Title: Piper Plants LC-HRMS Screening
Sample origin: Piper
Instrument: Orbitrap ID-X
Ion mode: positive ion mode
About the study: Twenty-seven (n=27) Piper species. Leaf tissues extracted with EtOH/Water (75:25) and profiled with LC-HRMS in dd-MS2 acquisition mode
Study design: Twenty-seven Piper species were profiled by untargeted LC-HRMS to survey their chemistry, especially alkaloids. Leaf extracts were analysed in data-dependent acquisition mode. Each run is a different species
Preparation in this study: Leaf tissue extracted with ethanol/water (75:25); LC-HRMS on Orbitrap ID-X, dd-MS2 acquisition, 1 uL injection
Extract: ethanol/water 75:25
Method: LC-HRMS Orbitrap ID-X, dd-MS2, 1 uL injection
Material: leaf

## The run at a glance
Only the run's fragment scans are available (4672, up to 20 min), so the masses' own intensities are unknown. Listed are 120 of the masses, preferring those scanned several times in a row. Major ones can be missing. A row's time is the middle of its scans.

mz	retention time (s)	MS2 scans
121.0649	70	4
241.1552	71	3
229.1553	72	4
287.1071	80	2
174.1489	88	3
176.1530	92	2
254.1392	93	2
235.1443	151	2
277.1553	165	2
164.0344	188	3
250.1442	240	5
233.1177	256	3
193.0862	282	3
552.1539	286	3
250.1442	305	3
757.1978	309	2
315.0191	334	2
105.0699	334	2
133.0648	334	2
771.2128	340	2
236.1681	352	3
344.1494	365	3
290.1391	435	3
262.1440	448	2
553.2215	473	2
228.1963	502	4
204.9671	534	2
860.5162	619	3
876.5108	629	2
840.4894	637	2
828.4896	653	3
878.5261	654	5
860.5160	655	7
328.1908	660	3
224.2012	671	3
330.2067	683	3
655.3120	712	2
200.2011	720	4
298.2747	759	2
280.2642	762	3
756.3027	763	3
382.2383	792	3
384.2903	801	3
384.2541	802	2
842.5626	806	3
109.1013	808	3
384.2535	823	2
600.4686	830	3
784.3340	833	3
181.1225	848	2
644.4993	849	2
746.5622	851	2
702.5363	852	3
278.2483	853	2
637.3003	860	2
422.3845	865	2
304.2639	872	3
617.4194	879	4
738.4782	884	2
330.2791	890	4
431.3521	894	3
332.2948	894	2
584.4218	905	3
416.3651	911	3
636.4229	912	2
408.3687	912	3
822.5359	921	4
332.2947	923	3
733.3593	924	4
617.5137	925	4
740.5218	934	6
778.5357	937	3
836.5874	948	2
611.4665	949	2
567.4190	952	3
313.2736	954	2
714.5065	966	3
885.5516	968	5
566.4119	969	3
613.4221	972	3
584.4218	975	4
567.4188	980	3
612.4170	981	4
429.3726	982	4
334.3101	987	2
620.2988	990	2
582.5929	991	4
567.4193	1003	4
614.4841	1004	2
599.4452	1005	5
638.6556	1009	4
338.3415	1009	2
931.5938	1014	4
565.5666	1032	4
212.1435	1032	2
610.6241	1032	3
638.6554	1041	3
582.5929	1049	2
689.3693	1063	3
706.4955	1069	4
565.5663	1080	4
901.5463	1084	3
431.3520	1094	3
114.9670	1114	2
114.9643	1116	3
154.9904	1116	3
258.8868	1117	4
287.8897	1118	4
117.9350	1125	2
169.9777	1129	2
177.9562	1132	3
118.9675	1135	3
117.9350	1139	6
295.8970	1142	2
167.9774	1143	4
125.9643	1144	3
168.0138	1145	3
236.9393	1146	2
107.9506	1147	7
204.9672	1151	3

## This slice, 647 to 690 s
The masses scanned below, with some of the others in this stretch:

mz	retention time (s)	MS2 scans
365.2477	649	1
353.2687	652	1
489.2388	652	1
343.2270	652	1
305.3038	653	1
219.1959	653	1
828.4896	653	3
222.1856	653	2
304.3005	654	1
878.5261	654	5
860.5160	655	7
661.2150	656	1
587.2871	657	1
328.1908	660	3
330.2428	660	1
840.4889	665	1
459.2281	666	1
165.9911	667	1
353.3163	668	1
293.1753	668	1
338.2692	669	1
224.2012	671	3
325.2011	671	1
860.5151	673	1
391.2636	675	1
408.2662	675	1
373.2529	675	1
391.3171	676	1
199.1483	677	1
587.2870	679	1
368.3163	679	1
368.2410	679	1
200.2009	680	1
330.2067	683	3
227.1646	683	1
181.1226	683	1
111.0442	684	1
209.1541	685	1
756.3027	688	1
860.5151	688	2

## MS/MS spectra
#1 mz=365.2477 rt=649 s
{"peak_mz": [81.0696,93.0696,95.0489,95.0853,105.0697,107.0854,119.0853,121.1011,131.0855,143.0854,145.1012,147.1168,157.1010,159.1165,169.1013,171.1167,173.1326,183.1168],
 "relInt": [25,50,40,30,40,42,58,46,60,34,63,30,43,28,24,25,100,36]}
Ion formula C25H33O2+; adduct and structure open. Estimated probability 1.00.
Annotated peaks:
- m/z 81.0696 C6H9+
- m/z 93.0696 C7H9+
- m/z 95.0489 C6H7O+
- m/z 95.0853 C7H11+
- m/z 105.0697 C8H9+
- m/z 107.0854 C8H11+
- m/z 119.0853 C9H11+
- m/z 121.1011 C9H13+
- m/z 131.0855 C10H11+
- m/z 143.0854 C11H11+
- m/z 145.1012 C11H13+
- m/z 147.1168 C11H15+
- m/z 157.1010 C12H13+
- m/z 159.1165 C12H15+
- m/z 169.1013 C13H13+
- m/z 171.1167 C13H15+
- m/z 173.1326 C13H17+
- m/z 183.1168 C14H15+

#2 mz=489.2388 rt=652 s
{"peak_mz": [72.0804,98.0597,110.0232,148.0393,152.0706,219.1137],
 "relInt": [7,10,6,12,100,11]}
Fragments with one fitting formula: 152.0706 C8H10NO2+, 110.0232 C5H4NO2+, 98.0597 C5H8NO+, 72.0804 C4H10N+.

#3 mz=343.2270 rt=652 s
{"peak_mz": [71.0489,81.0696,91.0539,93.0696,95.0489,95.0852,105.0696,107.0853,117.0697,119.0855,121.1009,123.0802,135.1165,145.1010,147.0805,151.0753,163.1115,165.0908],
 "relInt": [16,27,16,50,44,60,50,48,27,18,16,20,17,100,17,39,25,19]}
Ion formula C22H31O3+; adduct and structure open. Estimated probability 1.00.
Annotated peaks:
- m/z 71.0489 C4H7O+
- m/z 81.0696 C6H9+
- m/z 91.0539 C7H7+
- m/z 93.0696 C7H9+
- m/z 95.0489 C6H7O+
- m/z 95.0852 C7H11+
- m/z 105.0696 C8H9+
- m/z 107.0853 C8H11+
- m/z 117.0697 C9H9+
- m/z 119.0855 C9H11+
- m/z 121.1009 C9H13+
- m/z 123.0802 C8H11O+
- m/z 135.1165 C10H15+
- m/z 145.1010 C11H13+
- m/z 147.0805 C10H11O+
- m/z 151.0753 C9H11O2+
- m/z 163.1115 C11H15O+
- m/z 165.0908 C10H13O2+

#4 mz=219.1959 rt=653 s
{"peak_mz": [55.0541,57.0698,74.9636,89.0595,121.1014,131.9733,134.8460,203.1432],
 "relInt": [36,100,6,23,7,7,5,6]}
Likely formula C12H26O3 ([M+H]+, ion C12H27O3+). Estimated probability 0.98.
Annotated peaks:
- m/z 55.0541 C4H7+
- m/z 57.0698 C4H9+
- m/z 121.1014 C9H13+
Candidates for C12H26O3 [M+H]+, with the chance of each:
- 1-[2-(2-butoxyethoxy)ethoxy]butane, CCCCOCCOCCOCCCC 16%
- 2-(2-octoxyethoxy)ethanol, CCCCCCCCOCCOCCO 3%
- something else 81%

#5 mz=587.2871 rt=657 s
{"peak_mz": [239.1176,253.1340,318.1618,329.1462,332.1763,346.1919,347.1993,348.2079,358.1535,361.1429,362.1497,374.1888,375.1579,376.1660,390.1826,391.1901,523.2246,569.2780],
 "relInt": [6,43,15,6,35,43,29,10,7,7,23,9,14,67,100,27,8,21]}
Likely formula C33H38N4O6 ([M+H]+, ion C33H39N4O6+). Estimated probability 0.98. Class: Tetrapyrroles and derivatives.
Annotated peaks:
- m/z 239.1176 C15H15N2O+
- m/z 253.1340 C16H17N2O+
- m/z 318.1618 C22H22O2+•
- m/z 329.1462 C13H21N4O6+
- m/z 332.1763 C21H22N3O+
- m/z 346.1919 C22H24N3O+
- m/z 347.1993 C24H27O2+
- m/z 358.1535 C22H20N3O2+
- m/z 361.1429 C23H21O4+
- m/z 362.1497 C21H20N3O3+
- m/z 374.1888 C28H24N+
- m/z 375.1579 C24H23O4+
- m/z 376.1660 C22H22N3O3+

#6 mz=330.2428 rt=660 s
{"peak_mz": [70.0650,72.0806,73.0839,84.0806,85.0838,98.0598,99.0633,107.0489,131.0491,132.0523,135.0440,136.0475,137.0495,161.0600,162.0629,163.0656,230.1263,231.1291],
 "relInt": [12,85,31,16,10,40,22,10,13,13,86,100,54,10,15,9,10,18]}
Best ion formula, uncertain: C21H32NO2+. Some main peaks are unassigned, so the spectrum may be mixed.

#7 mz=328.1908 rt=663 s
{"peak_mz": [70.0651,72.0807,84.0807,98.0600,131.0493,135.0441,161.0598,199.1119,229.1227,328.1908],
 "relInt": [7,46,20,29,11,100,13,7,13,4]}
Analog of Pipernonaline (O=C(C=CCCCCC=Cc1ccc2c(c1)OCO2)N1CCCCC1); mass difference -14.0157, -CH2. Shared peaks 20, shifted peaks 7. So [M+H]+ of C20H25NO3. Suggests one CH2 fewer (demethylated form or lower homolog). The link is tentative.
Annotated peaks:
- m/z 70.0651 C4H8N+
- m/z 72.0807 C4H10N+
- m/z 84.0807 C5H10N+
- m/z 98.0600 C5H8NO+
- m/z 131.0493 C9H7O+
- m/z 135.0441 C8H7O2+
- m/z 161.0598 C10H9O2+
- m/z 199.1119 C14H15O+
- m/z 229.1227 C15H17O2+ (loss of C5H9NO)
- m/z 328.1908 C20H26NO3+ precursor

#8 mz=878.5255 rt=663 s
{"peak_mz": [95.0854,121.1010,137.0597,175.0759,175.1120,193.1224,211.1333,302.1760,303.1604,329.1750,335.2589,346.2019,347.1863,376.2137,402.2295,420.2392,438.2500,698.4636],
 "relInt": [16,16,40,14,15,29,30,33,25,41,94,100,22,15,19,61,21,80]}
Best ion formula, uncertain: C47H76NO14+. Estimated probability 0.63.
Annotated peaks:
- m/z 95.0854 C7H11+
- m/z 121.1010 C9H13+
- m/z 137.0597 C8H9O2+
- m/z 175.0759 C11H11O2+
- m/z 175.1120 C12H15O+
- m/z 193.1224 C12H17O2+
- m/z 211.1333 C12H19O3+
- m/z 303.1604 C21H21NO+•
- m/z 329.1750 C20H25O4+
- m/z 335.2589 C21H35O3+
- m/z 346.2019 C20H28NO4+
- m/z 347.1863 C23H25NO2+•
- m/z 420.2392 C23H34NO6+
- m/z 698.4636 C41H64NO8+

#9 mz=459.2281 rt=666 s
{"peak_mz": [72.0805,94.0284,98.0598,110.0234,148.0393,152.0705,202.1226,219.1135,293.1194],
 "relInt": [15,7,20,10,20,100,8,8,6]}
Best ion formula, uncertain: C28H31N2O4+. This ion alone may not settle the call. Estimated probability 0.60.
Annotated peaks:
- m/z 72.0805 C4H10N+
- m/z 94.0284 C5H4NO+
- m/z 98.0598 C5H8NO+
- m/z 110.0234 C5H4NO2+
- m/z 148.0393 C8H6NO2+
- m/z 152.0705 C8H10NO2+
- m/z 202.1226 C13H16NO+
- m/z 219.1135 C12H15N2O2+

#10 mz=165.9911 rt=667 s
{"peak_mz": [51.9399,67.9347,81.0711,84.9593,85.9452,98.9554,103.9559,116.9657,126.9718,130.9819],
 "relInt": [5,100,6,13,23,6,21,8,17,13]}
Likely inorganic or metal-containing ion. Estimated probability 0.80.

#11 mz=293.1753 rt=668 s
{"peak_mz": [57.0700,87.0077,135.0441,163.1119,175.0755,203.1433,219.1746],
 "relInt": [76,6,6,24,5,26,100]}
Likely formula C17H24O4 ([M+H]+, ion C17H25O4+). Estimated probability 0.99.
Annotated peaks:
- m/z 57.0700 C4H9+
- m/z 87.0077 C3H3O3+
- m/z 135.0441 C8H7O2+
- m/z 163.1119 C11H15O+
- m/z 175.0755 C11H11O2+
- m/z 203.1433 C14H19O+ (loss of C3H6O3)
- m/z 219.1746 C15H23O+ (loss of C2H2O3)
Candidates for C17H24O4 [M+H]+, with the chance of each:
- 3-(3,5-ditert-butyl-4-hydroxyphenyl)-2-oxopropanoic acid, CC(C)(C)c1cc(CC(=O)C(=O)O)cc(C(C)(C)C)c1O 48%
- something else 52%

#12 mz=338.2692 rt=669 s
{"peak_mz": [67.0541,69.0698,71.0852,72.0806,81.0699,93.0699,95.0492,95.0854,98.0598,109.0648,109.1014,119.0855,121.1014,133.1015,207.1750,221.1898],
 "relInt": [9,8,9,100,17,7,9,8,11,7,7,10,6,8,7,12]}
Ion formula C20H36NO3+; adduct and structure open. Estimated probability 1.00.
Annotated peaks:
- m/z 67.0541 C5H7+
- m/z 69.0698 C5H9+
- m/z 71.0852 C5H11+
- m/z 72.0806 C4H10N+
- m/z 81.0699 C6H9+
- m/z 93.0699 C7H9+
- m/z 95.0492 C6H7O+
- m/z 95.0854 C7H11+
- m/z 98.0598 C5H8NO+
- m/z 109.0648 C7H9O+
- m/z 109.1014 C8H13+
- m/z 119.0855 C9H11+
- m/z 121.1014 C9H13+
- m/z 133.1015 C10H13+
- m/z 207.1750 C14H23O+
- m/z 221.1898 C15H25O+

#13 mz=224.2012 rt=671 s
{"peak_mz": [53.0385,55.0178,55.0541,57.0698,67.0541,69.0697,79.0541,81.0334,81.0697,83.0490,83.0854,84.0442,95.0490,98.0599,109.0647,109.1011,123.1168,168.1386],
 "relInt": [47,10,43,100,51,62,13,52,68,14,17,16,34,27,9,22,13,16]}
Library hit: Pellitorine; C14H25NO; [M+H]+; CCCCCC=CC=CC(=O)NCC(C)C.
Annotated peaks:
- m/z 53.0385 C4H5+
- m/z 55.0178 C3H3O+
- m/z 55.0541 C4H7+
- m/z 57.0698 C4H9+
- m/z 67.0541 C5H7+
- m/z 69.0697 C5H9+
- m/z 79.0541 C6H7+
- m/z 81.0334 C5H5O+
- m/z 81.0697 C6H9+
- m/z 83.0490 C5H7O+
- m/z 83.0854 C6H11+
- m/z 84.0442 C4H6NO+
- m/z 95.0490 C6H7O+
- m/z 98.0599 C5H8NO+
- m/z 109.0647 C7H9O+
- m/z 109.1011 C8H13+
- m/z 123.1168 C9H15+
- m/z 168.1386 C10H18NO+ (loss of C4H8)

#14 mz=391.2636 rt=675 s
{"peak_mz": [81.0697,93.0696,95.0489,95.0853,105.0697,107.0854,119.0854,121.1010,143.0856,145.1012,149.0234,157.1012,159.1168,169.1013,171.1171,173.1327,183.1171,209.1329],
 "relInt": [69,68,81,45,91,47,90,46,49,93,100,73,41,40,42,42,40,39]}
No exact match. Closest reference: Fluoxymesterone, CC1(O)CCC2C3CCC4=CC(=O)CCC4(C)C3(F)C(O)CC21C ([M+H]+ 337.2173), shifted by +54.0470 (+C4H6). 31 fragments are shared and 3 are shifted. Likely C24H35FO3, observed as [M+H]+. The formula is firmer than the structure.
Annotated peaks:
- m/z 81.0697 C6H9+
- m/z 93.0696 C7H9+
- m/z 95.0853 C7H11+
- m/z 105.0697 C8H9+
- m/z 107.0854 C8H11+
- m/z 119.0854 C9H11+
- m/z 121.1010 C9H13+

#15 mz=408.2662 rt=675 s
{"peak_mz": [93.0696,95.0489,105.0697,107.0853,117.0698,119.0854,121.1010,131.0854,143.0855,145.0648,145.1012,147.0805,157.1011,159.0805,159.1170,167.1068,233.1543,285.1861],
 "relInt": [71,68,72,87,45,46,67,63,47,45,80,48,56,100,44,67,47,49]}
Fragments with one fitting formula: 167.1068 C10H15O2+, 159.1170 C12H15+, 157.1011 C12H13+, 145.1012 C11H13+, 143.0855 C11H11+, 131.0854 C10H11+, 121.1010 C9H13+, 119.0854 C9H11+, 117.0698 C9H9+, 107.0853 C8H11+, 105.0697 C8H9+, 95.0489 C6H7O+, 93.0696 C7H9+. Tentative formulas, best first: C23H39NO3P+, score 0.15.

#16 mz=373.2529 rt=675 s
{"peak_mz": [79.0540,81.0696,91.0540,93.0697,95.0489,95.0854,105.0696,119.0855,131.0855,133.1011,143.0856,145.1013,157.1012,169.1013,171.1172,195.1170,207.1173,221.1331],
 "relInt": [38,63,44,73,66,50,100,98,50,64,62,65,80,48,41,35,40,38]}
Appears at about the same time as scan 14, and the two masses fit one molecule, C24H35FO3, as [M+H]+ there and [M+H-H2O]+ here. From this scan alone: Level 4: C27H33O+.
Annotated peaks:
- m/z 79.0540 C6H7+
- m/z 81.0696 C6H9+
- m/z 91.0540 C7H7+
- m/z 93.0697 C7H9+
- m/z 95.0489 C6H7O+
- m/z 95.0854 C7H11+
- m/z 105.0696 C8H9+
- m/z 119.0855 C9H11+
- m/z 131.0855 C10H11+
- m/z 133.1011 C10H13+
- m/z 143.0856 C11H11+
- m/z 145.1013 C11H13+
- m/z 157.1012 C12H13+
- m/z 169.1013 C13H13+
- m/z 171.1172 C13H15+
- m/z 195.1170 C15H15+
- m/z 207.1173 C16H15+
- m/z 221.1331 C17H17+

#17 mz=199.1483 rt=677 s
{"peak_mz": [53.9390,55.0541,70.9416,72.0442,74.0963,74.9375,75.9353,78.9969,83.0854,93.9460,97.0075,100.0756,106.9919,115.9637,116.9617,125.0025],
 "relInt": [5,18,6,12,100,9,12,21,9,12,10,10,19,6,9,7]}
Best ion formula, uncertain: C15H19+. May be an in-source fragment. Some main peaks are unassigned, so the spectrum may be mixed.

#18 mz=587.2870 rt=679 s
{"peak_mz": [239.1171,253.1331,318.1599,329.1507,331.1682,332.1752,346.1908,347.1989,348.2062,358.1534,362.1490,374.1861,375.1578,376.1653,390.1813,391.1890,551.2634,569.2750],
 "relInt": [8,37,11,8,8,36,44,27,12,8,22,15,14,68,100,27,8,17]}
Likely formula C33H38N4O6 ([M+H]+, ion C33H39N4O6+). Estimated probability 0.98.
Annotated peaks:
- m/z 239.1171 C15H15N2O+
- m/z 253.1331 C16H17N2O+
- m/z 318.1599 C20H20N3O+
- m/z 331.1682 C23H23O2+
- m/z 332.1752 C21H22N3O+
- m/z 346.1908 C22H24N3O+
- m/z 348.2062 C22H26N3O+
- m/z 358.1534 C22H20N3O2+
- m/z 362.1490 C21H20N3O3+
- m/z 374.1861 C23H24N3O2+
- m/z 375.1578 C24H23O4+
- m/z 376.1653 C22H22N3O3+
- m/z 390.1813 C23H24N3O3+
- m/z 391.1890 C25H27O4+
- m/z 551.2634 C33H35N4O4+ (loss of 2 H2O)
- m/z 569.2750 C33H37N4O5+ (loss of H2O)

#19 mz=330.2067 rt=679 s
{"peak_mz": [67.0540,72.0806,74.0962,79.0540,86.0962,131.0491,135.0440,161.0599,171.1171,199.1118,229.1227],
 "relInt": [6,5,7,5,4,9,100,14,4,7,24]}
Ion formula C20H28NO3+; adduct and structure open. Estimated probability 1.00.
Annotated peaks:
- m/z 67.0540 C5H7+
- m/z 72.0806 C4H10N+
- m/z 74.0962 C4H12N+
- m/z 79.0540 C6H7+
- m/z 86.0962 C5H12N+
- m/z 131.0491 C9H7O+
- m/z 135.0440 C8H7O2+
- m/z 161.0599 C10H9O2+
- m/z 171.1171 C13H15+
- m/z 199.1118 C14H15O+
- m/z 229.1227 C15H17O2+

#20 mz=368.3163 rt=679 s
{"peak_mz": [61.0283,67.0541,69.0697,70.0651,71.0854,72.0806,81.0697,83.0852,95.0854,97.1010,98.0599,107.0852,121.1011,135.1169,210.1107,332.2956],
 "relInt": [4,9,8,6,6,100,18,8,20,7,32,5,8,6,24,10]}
A weak lead: FA 18:1;O2 amide of pyrrolidine, C22H41NO3, [M+H]+. Estimated probability 0.52.
Annotated peaks:
- m/z 61.0283 C2H5O2+
- m/z 67.0541 C5H7+
- m/z 69.0697 C5H9+
- m/z 70.0651 C4H8N+
- m/z 71.0854 C5H11+
- m/z 72.0806 C4H10N+
- m/z 81.0697 C6H9+
- m/z 83.0852 C6H11+
- m/z 95.0854 C7H11+
- m/z 97.1010 C7H13+
- m/z 98.0599 C5H8NO+
- m/z 107.0852 C8H11+
- m/z 121.1011 C9H13+
- m/z 135.1169 C10H15+
- m/z 332.2956 C22H38NO+ (loss of 2 H2O)

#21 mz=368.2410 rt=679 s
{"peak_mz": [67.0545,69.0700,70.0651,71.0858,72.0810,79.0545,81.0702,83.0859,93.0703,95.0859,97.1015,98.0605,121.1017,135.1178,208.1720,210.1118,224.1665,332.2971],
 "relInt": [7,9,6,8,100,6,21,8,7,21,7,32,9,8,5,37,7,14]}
Fragments with one fitting formula: 98.0605 C5H8NO+, 97.1015 C7H13+, 95.0859 C7H11+, 93.0703 C7H9+, 83.0859 C6H11+, 81.0702 C6H9+, 79.0545 C6H7+, 72.0810 C4H10N+, 71.0858 C5H11+, 70.0651 C4H8N+, 69.0700 C5H9+, 67.0545 C5H7+.

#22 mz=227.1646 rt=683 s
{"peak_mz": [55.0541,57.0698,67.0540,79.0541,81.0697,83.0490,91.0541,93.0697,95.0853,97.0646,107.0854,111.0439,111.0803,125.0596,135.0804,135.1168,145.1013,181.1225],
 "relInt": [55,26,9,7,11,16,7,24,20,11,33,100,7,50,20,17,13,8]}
Likely formula C13H22O3 ([M+H]+, ion C13H23O3+). Estimated probability 0.97.
Annotated peaks:
- m/z 55.0541 C4H7+
- m/z 57.0698 C4H9+
- m/z 67.0540 C5H7+
- m/z 79.0541 C6H7+
- m/z 81.0697 C6H9+
- m/z 83.0490 C5H7O+
- m/z 91.0541 C7H7+
- m/z 93.0697 C7H9+
- m/z 95.0853 C7H11+
- m/z 97.0646 C6H9O+
- m/z 107.0854 C8H11+
- m/z 111.0439 C6H7O2+
- m/z 111.0803 C7H11O+
- m/z 125.0596 C7H9O2+
- m/z 135.1168 C10H15+ (loss of C3H8O3)
- m/z 145.1013 C11H13+
- m/z 181.1225 C11H17O2+ (loss of C2H6O)

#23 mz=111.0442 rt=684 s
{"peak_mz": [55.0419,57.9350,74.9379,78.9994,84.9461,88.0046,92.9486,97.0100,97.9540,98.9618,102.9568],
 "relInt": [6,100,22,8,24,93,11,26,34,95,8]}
Ion formula C6H7O2+; adduct and structure open. May be an in-source fragment. Some main peaks are unassigned, so the spectrum may be mixed.

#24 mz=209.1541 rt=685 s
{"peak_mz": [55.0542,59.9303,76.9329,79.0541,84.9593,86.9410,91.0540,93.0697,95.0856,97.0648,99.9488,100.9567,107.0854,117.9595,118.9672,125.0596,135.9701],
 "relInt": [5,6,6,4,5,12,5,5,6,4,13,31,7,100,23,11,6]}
Ion formula C13H21O2+; adduct and structure open. This ion alone may not settle the call. Some main peaks are unassigned, so the spectrum may be mixed.

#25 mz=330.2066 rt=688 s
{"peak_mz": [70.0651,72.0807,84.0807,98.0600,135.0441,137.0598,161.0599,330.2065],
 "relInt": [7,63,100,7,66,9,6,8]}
Likely formula C20H27NO3 ([M+H]+, ion C20H28NO3+). Estimated probability 0.98.
Annotated peaks:
- m/z 70.0651 C4H8N+
- m/z 72.0807 C4H10N+
- m/z 84.0807 C5H10N+
- m/z 98.0600 C5H8NO+
- m/z 135.0441 C8H7O2+
- m/z 137.0598 C8H9O2+
- m/z 161.0599 C10H9O2+
- m/z 330.2065 C20H28NO3+ precursor
Candidates for C20H27NO3 [M+H]+, with the chance of each:
- Piperamide-C9:1, O=C(CCCCCCC=Cc1ccc2c(c1)OCO2)N1CCCC1 50%
- something else 50%

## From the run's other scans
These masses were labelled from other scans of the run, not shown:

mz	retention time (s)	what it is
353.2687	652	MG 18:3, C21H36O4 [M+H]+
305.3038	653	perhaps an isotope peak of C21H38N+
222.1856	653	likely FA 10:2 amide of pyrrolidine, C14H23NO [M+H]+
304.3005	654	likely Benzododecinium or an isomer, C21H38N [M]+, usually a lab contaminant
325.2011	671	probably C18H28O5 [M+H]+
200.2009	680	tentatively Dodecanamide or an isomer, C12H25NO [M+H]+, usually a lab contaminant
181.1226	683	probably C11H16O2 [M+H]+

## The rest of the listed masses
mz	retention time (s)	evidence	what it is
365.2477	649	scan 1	C25H33O2+
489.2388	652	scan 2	unassigned
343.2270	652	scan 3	C22H31O3+
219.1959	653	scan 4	probably C12H26O3 [M+H]+
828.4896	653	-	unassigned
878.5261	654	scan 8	tentatively C47H76NO14+
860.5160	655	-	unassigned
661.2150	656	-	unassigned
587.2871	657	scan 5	probably C33H38N4O6 [M+H]+
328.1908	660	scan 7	probably C20H25NO3 [M+H]+
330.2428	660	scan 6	tentatively C21H32NO2+ (the spectrum may be mixed)
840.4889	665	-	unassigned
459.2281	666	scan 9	tentatively C28H31N2O4+
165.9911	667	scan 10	probably an inorganic or metal-containing ion
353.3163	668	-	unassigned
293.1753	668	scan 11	probably C17H24O4 [M+H]+
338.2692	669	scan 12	C20H36NO3+
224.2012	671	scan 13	putatively Pellitorine, C14H25NO [M+H]+
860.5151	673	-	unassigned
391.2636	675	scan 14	probably C24H35FO3 [M+H]+
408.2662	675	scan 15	unassigned
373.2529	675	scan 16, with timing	C27H33O+, though it may just be [M+H-H2O]+ of the molecule that gives 391.2636 (C24H35FO3)
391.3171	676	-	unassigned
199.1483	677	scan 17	tentatively C15H19+ (the spectrum may be mixed)
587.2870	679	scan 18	probably C33H38N4O6 [M+H]+
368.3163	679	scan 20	tentatively FA 18:1;O2 amide of pyrrolidine, C22H41NO3 [M+H]+
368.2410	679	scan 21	unassigned
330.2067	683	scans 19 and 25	probably C20H27NO3 [M+H]+
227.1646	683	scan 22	probably C13H22O3 [M+H]+
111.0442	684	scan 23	probably C6H7O2+ (the spectrum may be mixed)
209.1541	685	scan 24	probably C13H21O2+ (the spectrum may be mixed)
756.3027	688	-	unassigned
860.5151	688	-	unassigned